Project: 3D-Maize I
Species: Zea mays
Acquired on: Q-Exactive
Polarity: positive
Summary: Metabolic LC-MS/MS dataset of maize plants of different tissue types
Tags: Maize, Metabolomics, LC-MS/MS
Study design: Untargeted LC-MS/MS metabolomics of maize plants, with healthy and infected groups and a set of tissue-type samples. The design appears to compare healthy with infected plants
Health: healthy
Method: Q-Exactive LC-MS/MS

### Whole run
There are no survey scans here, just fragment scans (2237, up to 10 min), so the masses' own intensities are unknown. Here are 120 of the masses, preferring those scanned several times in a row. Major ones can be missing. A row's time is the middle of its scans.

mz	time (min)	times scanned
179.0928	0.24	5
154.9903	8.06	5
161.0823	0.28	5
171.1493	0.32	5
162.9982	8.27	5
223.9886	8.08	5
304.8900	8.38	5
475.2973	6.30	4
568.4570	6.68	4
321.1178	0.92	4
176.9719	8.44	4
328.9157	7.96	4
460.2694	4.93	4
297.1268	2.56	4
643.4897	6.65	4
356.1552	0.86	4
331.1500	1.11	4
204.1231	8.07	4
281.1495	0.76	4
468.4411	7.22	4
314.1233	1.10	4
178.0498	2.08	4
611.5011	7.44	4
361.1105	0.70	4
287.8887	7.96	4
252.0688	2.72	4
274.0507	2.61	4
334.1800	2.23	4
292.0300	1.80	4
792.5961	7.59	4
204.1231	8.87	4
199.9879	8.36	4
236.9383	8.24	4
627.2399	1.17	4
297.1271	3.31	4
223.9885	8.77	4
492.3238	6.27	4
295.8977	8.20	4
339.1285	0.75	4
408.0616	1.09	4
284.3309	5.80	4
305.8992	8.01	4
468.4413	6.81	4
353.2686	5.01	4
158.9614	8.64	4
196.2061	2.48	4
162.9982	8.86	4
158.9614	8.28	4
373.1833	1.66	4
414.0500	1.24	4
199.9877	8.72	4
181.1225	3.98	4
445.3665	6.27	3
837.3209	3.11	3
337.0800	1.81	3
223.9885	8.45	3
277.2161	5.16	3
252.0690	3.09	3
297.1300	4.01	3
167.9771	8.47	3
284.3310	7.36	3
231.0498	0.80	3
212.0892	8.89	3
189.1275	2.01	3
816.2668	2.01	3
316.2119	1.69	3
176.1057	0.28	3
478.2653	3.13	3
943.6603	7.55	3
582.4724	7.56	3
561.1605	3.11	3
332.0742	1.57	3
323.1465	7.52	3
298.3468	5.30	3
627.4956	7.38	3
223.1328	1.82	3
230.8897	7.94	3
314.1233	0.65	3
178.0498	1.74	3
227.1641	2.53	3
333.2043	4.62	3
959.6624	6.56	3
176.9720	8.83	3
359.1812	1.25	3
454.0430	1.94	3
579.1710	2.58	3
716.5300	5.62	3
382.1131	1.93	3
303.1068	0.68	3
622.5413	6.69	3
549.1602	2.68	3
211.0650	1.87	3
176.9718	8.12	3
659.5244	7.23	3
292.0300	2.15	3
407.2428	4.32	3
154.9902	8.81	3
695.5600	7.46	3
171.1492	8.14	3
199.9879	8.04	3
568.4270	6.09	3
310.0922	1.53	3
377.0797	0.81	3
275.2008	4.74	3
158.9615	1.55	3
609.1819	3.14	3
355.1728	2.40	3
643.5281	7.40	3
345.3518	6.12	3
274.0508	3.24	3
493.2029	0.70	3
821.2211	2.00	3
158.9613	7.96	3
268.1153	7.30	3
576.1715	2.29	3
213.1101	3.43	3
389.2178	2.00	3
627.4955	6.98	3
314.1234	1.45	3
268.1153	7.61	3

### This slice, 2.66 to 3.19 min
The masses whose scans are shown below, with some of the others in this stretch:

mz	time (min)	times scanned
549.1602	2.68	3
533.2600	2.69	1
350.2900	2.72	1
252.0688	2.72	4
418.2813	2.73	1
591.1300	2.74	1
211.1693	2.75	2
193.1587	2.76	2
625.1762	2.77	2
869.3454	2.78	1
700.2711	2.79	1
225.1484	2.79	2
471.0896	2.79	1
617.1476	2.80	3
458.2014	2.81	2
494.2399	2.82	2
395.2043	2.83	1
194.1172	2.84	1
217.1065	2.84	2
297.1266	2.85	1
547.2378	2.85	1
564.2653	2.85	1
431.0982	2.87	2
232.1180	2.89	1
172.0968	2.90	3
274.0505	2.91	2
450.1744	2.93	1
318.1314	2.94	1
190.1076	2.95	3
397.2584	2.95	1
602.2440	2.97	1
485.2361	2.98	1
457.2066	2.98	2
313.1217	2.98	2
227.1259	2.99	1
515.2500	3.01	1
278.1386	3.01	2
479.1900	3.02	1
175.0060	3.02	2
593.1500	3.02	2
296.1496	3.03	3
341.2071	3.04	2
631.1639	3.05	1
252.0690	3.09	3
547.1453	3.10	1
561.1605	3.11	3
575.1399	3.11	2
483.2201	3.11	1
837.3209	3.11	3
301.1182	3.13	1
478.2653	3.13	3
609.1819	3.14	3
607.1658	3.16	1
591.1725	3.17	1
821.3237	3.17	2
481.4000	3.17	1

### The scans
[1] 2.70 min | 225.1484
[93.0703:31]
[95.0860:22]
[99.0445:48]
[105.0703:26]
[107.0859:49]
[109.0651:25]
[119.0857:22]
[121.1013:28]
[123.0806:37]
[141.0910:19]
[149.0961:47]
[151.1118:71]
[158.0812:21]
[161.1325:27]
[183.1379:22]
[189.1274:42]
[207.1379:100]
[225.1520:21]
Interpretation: C13H21O3+; most likely C13H20O3 as [M+H]+. No structure assigned. Confidence 0.79.

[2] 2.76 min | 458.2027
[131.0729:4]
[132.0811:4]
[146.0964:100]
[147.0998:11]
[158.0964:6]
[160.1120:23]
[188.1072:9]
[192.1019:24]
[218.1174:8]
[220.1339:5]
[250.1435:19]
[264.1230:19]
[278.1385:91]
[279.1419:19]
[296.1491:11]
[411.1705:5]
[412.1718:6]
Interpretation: C21H32NO10+; most likely C21H31NO10 as [M+H]+. No structure assigned. Confidence 0.98.

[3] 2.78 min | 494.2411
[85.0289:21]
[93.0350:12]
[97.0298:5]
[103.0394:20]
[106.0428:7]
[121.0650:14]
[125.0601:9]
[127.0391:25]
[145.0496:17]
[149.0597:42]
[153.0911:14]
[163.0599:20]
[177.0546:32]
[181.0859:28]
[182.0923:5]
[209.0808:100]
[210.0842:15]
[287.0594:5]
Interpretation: Best ion formula, uncertain: C25H36NO9+. A better scan would help confirm this. Confidence 0.67.

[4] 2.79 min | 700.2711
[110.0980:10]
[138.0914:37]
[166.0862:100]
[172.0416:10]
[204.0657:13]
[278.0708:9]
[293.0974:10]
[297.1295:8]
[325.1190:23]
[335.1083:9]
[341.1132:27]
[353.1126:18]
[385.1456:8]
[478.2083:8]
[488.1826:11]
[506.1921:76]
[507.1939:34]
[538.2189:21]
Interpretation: Precursor loses C6H10O5 to 538.2189. Best ion formula, uncertain: C34H42N3O13+. Confidence 0.73.

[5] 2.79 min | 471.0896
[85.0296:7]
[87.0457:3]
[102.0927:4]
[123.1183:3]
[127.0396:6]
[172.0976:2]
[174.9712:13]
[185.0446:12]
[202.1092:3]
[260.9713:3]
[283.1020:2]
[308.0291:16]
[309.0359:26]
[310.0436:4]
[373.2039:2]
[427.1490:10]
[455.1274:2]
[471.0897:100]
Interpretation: Precursor loses C6H10O5 to 309.0359. Ion formula C21H20NaO11+; adduct and structure open.

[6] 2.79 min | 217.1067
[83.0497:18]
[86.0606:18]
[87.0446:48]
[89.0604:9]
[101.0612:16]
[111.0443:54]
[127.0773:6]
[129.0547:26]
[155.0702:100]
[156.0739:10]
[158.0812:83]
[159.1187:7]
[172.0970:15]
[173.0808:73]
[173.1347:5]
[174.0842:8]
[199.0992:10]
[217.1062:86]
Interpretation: Fragments with one fitting formula: 89.0604 C4H9O2+, 87.0446 C4H7O2+, 86.0606 C4H8NO+, 83.0497 C5H7O+. No formula scored well. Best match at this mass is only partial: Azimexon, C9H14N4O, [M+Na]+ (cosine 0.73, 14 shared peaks).

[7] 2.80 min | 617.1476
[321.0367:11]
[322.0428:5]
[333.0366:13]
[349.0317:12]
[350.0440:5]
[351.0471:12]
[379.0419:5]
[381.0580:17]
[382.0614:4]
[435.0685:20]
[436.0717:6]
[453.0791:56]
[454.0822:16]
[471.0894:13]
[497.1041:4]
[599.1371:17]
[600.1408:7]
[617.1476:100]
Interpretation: Precursor loses H2O to 599.1371, C6H10O4 to 471.0894. [M+Na]+ of C27H30O15; probably 2''-O-rhamnosylisoorietin, CC1OC(OC2C(c3c(O)cc4oc(-c5ccc(O)c(O)c5)cc(=O)c4c3O)OC(CO)C(O)C2O)C(O)C(O)C1O or a near isomer. Confidence 0.85.
Candidates for C27H30O15 [M+Na]+, with the chance of each:
2''-O-rhamnosylisoorietin, CC1OC(OC2C(c3c(O)cc4oc(-c5ccc(O)c(O)c5)cc(=O)c4c3O)OC(CO)C(O)C2O)C(O)C(O)C1O 0.33
Orientin 2''-O-rhamnoside, CC1OC(OC2C(c3c(O)cc(O)c4c(=O)cc(-c5ccc(O)c(O)c5)oc34)OC(CO)C(O)C2O)C(O)C(O)C1O 0.04
not listed 0.63

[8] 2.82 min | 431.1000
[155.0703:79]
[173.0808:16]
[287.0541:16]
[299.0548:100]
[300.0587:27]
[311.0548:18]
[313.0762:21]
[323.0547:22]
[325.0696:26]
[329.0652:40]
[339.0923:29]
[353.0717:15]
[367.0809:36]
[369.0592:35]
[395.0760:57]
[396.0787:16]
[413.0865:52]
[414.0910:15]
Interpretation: C21H19O10+; most likely C21H18O10 as [M+H]+. No structure assigned. Confidence 0.87.
Candidates for C21H18O10 [M+H]+, with the chance of each:
Derhamnosylmaysin, CC1OC(c2c(O)cc3oc(-c4ccc(O)c(O)c4)cc(=O)c3c2O)C(O)C(O)C1=O 0.12
not listed 0.88

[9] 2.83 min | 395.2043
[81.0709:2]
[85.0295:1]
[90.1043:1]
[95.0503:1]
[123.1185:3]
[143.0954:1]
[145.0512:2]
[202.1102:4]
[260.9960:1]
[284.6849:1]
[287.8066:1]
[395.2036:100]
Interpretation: Ion formula C19H32NaO7+; adduct and structure open. This ion alone may not settle the call.

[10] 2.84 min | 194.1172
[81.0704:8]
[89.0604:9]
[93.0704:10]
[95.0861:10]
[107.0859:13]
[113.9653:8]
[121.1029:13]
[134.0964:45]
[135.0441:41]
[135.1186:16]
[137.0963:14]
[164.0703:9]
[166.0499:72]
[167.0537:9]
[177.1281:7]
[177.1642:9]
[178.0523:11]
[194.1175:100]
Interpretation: Precursor loses C3H9N to 135.0441, C2H4O2 to 134.0964. Best ion formula, uncertain: C11H16NO2+. Confidence 0.84.

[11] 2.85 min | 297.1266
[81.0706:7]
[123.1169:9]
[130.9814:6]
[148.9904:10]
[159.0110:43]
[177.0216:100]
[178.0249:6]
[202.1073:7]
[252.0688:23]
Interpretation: Precursor loses C2H7N to 252.0688. Fragments with one fitting formula: 81.0706 C6H9+. No formula scored well. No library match.

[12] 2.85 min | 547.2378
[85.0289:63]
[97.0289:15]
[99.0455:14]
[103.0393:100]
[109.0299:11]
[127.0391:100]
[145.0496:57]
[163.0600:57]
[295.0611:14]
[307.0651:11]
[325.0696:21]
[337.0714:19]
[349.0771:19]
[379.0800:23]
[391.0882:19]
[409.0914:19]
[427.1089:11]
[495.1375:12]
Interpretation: Ion formula C25H39O13+; adduct and structure open. Confidence 0.95.

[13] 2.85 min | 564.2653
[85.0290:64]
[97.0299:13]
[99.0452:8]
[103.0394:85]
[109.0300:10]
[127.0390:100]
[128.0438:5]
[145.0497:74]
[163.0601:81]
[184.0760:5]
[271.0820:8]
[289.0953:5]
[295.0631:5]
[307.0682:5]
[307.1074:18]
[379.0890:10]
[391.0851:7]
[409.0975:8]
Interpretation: C25H42NO13+; most likely C25H38O13 as [M+NH4]+. No structure assigned. Confidence 0.97.

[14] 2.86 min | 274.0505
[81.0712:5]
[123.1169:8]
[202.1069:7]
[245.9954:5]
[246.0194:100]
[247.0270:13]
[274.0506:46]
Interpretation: Precursor loses C2H4 to 246.0194. No formula scored well. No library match.

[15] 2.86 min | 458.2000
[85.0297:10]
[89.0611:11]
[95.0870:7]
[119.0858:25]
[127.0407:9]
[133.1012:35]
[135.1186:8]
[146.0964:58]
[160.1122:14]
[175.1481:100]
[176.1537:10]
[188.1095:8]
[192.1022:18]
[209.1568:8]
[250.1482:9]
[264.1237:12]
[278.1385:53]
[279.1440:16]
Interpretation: Precursor loses C6H12O6 to 278.1385. C21H32NO10+; most likely C21H31NO10 as [M+H]+. No structure assigned. A better scan would help confirm this. Confidence 0.82.

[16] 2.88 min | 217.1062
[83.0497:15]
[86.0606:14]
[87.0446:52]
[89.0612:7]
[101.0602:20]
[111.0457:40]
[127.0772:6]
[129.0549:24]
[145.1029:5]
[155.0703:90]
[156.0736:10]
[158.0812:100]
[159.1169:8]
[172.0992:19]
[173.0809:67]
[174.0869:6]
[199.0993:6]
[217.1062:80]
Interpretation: Fragments with one fitting formula: 159.1169 C12H15+, 101.0602 C5H9O2+, 87.0446 C4H7O2+, 86.0606 C4H8NO+, 83.0497 C5H7O+. No formula scored well. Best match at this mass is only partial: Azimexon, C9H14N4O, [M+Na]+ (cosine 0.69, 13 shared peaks).

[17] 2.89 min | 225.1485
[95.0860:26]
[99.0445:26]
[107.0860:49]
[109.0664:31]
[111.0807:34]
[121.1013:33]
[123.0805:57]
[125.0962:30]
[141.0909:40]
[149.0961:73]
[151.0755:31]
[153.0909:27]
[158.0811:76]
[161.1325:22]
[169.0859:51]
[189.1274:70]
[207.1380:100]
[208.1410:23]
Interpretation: C13H21O3+; most likely C13H20O3 as [M+H]+. No structure assigned. Confidence 0.92.

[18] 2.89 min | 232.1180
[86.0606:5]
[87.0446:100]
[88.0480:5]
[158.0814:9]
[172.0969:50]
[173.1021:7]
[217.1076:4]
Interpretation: Precursor loses C2H4O2 to 172.0969. C10H18NO5+; most likely C10H17NO5 as [M+H]+. No structure assigned. A better scan would help confirm this. Confidence 0.91.
Candidates for C10H17NO5 [M+H]+, with the chance of each:
2-[acetyl(2-acetyloxyethyl)amino]ethyl acetate, CC(=O)OCCN(CCOC(C)=O)C(C)=O 0.46
not listed 0.54

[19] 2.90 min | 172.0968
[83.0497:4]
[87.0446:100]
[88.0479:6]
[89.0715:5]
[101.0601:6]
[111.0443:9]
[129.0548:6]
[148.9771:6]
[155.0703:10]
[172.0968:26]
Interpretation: Ion formula C8H14NO3+; adduct and structure open. Confidence 0.99.

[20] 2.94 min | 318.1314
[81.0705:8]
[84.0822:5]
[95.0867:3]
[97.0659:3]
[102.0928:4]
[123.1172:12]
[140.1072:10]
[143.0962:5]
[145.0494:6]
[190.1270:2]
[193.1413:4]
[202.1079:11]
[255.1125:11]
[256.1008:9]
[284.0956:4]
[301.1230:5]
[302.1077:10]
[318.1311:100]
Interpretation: Best ion formula, uncertain: C15H21NNaO5+. This ion alone may not settle the call.

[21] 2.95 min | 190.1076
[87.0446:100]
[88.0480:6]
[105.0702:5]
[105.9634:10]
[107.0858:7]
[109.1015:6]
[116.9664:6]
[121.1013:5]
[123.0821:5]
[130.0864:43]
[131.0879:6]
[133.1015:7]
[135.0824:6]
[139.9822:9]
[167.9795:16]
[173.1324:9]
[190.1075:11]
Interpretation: Ion formula C8H16NO4+; adduct and structure open. Confidence 1.00. Class: Carboxylic acids and derivatives.

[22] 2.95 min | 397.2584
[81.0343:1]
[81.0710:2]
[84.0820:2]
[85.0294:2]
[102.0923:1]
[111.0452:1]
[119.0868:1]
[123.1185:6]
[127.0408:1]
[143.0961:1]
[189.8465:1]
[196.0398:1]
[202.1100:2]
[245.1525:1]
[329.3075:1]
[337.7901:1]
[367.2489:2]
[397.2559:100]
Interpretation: Precursor loses CH2O to 367.2489. Fragments with one fitting formula: 119.0868 C9H11+, 111.0452 C6H7O2+, 102.0923 C5H12NO+, 85.0294 C4H5O2+, 81.0710 C6H9+. No formula scored well. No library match.

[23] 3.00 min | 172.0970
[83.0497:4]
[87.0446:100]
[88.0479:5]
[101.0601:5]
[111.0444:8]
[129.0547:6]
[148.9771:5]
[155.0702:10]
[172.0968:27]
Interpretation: Ion formula C8H14NO3+; adduct and structure open. Confidence 0.99.

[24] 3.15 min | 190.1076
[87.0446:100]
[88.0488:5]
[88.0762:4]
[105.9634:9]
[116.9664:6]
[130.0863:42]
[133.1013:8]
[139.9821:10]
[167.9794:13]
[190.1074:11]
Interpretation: Ion formula C8H16NO4+; adduct and structure open. Confidence 1.00. Class: Carboxylic acids and derivatives.

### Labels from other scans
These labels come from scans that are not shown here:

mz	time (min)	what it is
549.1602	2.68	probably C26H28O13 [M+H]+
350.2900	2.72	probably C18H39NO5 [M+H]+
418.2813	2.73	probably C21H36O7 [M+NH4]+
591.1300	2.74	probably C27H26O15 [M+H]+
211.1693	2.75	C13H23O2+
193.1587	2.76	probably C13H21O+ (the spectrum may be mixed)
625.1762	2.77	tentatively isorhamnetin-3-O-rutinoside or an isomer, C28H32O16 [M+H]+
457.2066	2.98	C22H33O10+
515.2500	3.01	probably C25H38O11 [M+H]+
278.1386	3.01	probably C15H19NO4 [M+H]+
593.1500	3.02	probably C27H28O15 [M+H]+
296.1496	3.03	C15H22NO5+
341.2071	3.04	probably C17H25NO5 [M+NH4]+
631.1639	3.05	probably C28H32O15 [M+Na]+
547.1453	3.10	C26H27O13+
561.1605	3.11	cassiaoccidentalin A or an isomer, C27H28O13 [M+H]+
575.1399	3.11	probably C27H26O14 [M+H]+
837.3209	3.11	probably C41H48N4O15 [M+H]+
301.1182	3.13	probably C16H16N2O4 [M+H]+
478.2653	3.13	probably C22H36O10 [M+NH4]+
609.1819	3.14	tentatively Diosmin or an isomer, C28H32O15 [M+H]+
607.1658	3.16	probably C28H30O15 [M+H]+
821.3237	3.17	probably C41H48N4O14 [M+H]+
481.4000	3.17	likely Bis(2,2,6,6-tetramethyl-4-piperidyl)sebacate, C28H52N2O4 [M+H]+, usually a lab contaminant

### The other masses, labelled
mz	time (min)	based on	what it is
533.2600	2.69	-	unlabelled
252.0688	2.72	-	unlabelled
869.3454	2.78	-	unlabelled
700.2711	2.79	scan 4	tentatively C34H42N3O13+
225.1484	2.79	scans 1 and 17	probably C13H20O3 [M+H]+
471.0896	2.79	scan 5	probably C21H20NaO11+
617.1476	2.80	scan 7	likely 2''-O-rhamnosylisoorietin or an isomer, C27H30O15 [M+Na]+
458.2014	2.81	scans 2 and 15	probably C21H31NO10 [M+H]+
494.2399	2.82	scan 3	tentatively C25H36NO9+
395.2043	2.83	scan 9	probably C19H32NaO7+
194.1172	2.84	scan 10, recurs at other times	tentatively C11H16NO2+ (perhaps background, or a peak's tail)
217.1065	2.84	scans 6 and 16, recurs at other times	unlabelled (perhaps background, or a peak's tail)
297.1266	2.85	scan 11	unlabelled
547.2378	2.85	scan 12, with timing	probably [M+H]+ of the molecule that gives 564.2653 (C25H38O13)
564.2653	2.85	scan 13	probably C25H38O13 [M+NH4]+
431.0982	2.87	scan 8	probably C21H18O10 [M+H]+
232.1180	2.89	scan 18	probably C10H17NO5 [M+H]+
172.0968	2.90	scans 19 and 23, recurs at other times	C8H14NO3+ (perhaps background, or a peak's tail)
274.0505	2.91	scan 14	unlabelled
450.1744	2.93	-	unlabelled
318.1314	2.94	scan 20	tentatively C15H21NNaO5+
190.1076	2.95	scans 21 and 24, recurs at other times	C8H16NO4+ (perhaps background, or a peak's tail)
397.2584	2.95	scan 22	unlabelled
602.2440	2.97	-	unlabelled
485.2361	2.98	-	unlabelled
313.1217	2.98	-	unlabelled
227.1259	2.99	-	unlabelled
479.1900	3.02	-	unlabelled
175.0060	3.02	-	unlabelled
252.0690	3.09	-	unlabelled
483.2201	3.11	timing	probably [M+Na]+ of the molecule that gives 478.2653 (C22H36O10)
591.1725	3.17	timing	probably [M+H-H2O]+ of the molecule that gives 609.1819 (tentatively Diosmin or an isomer)

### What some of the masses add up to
- At 2.85 min, 2 masses probably come from one molecule, C25H38O13: 564.2653 [M+NH4]+ and 547.2378 [M+H]+.
- At 3.13 min, 2 masses probably come from one molecule, C22H36O10: 478.2653 [M+NH4]+ and 483.2201 [M+Na]+.
- At 3.14 min, 2 masses probably come from one molecule, tentatively Diosmin or an isomer (C28H32O15): 609.1819 [M+H]+ and 591.1725 [M+H-H2O]+.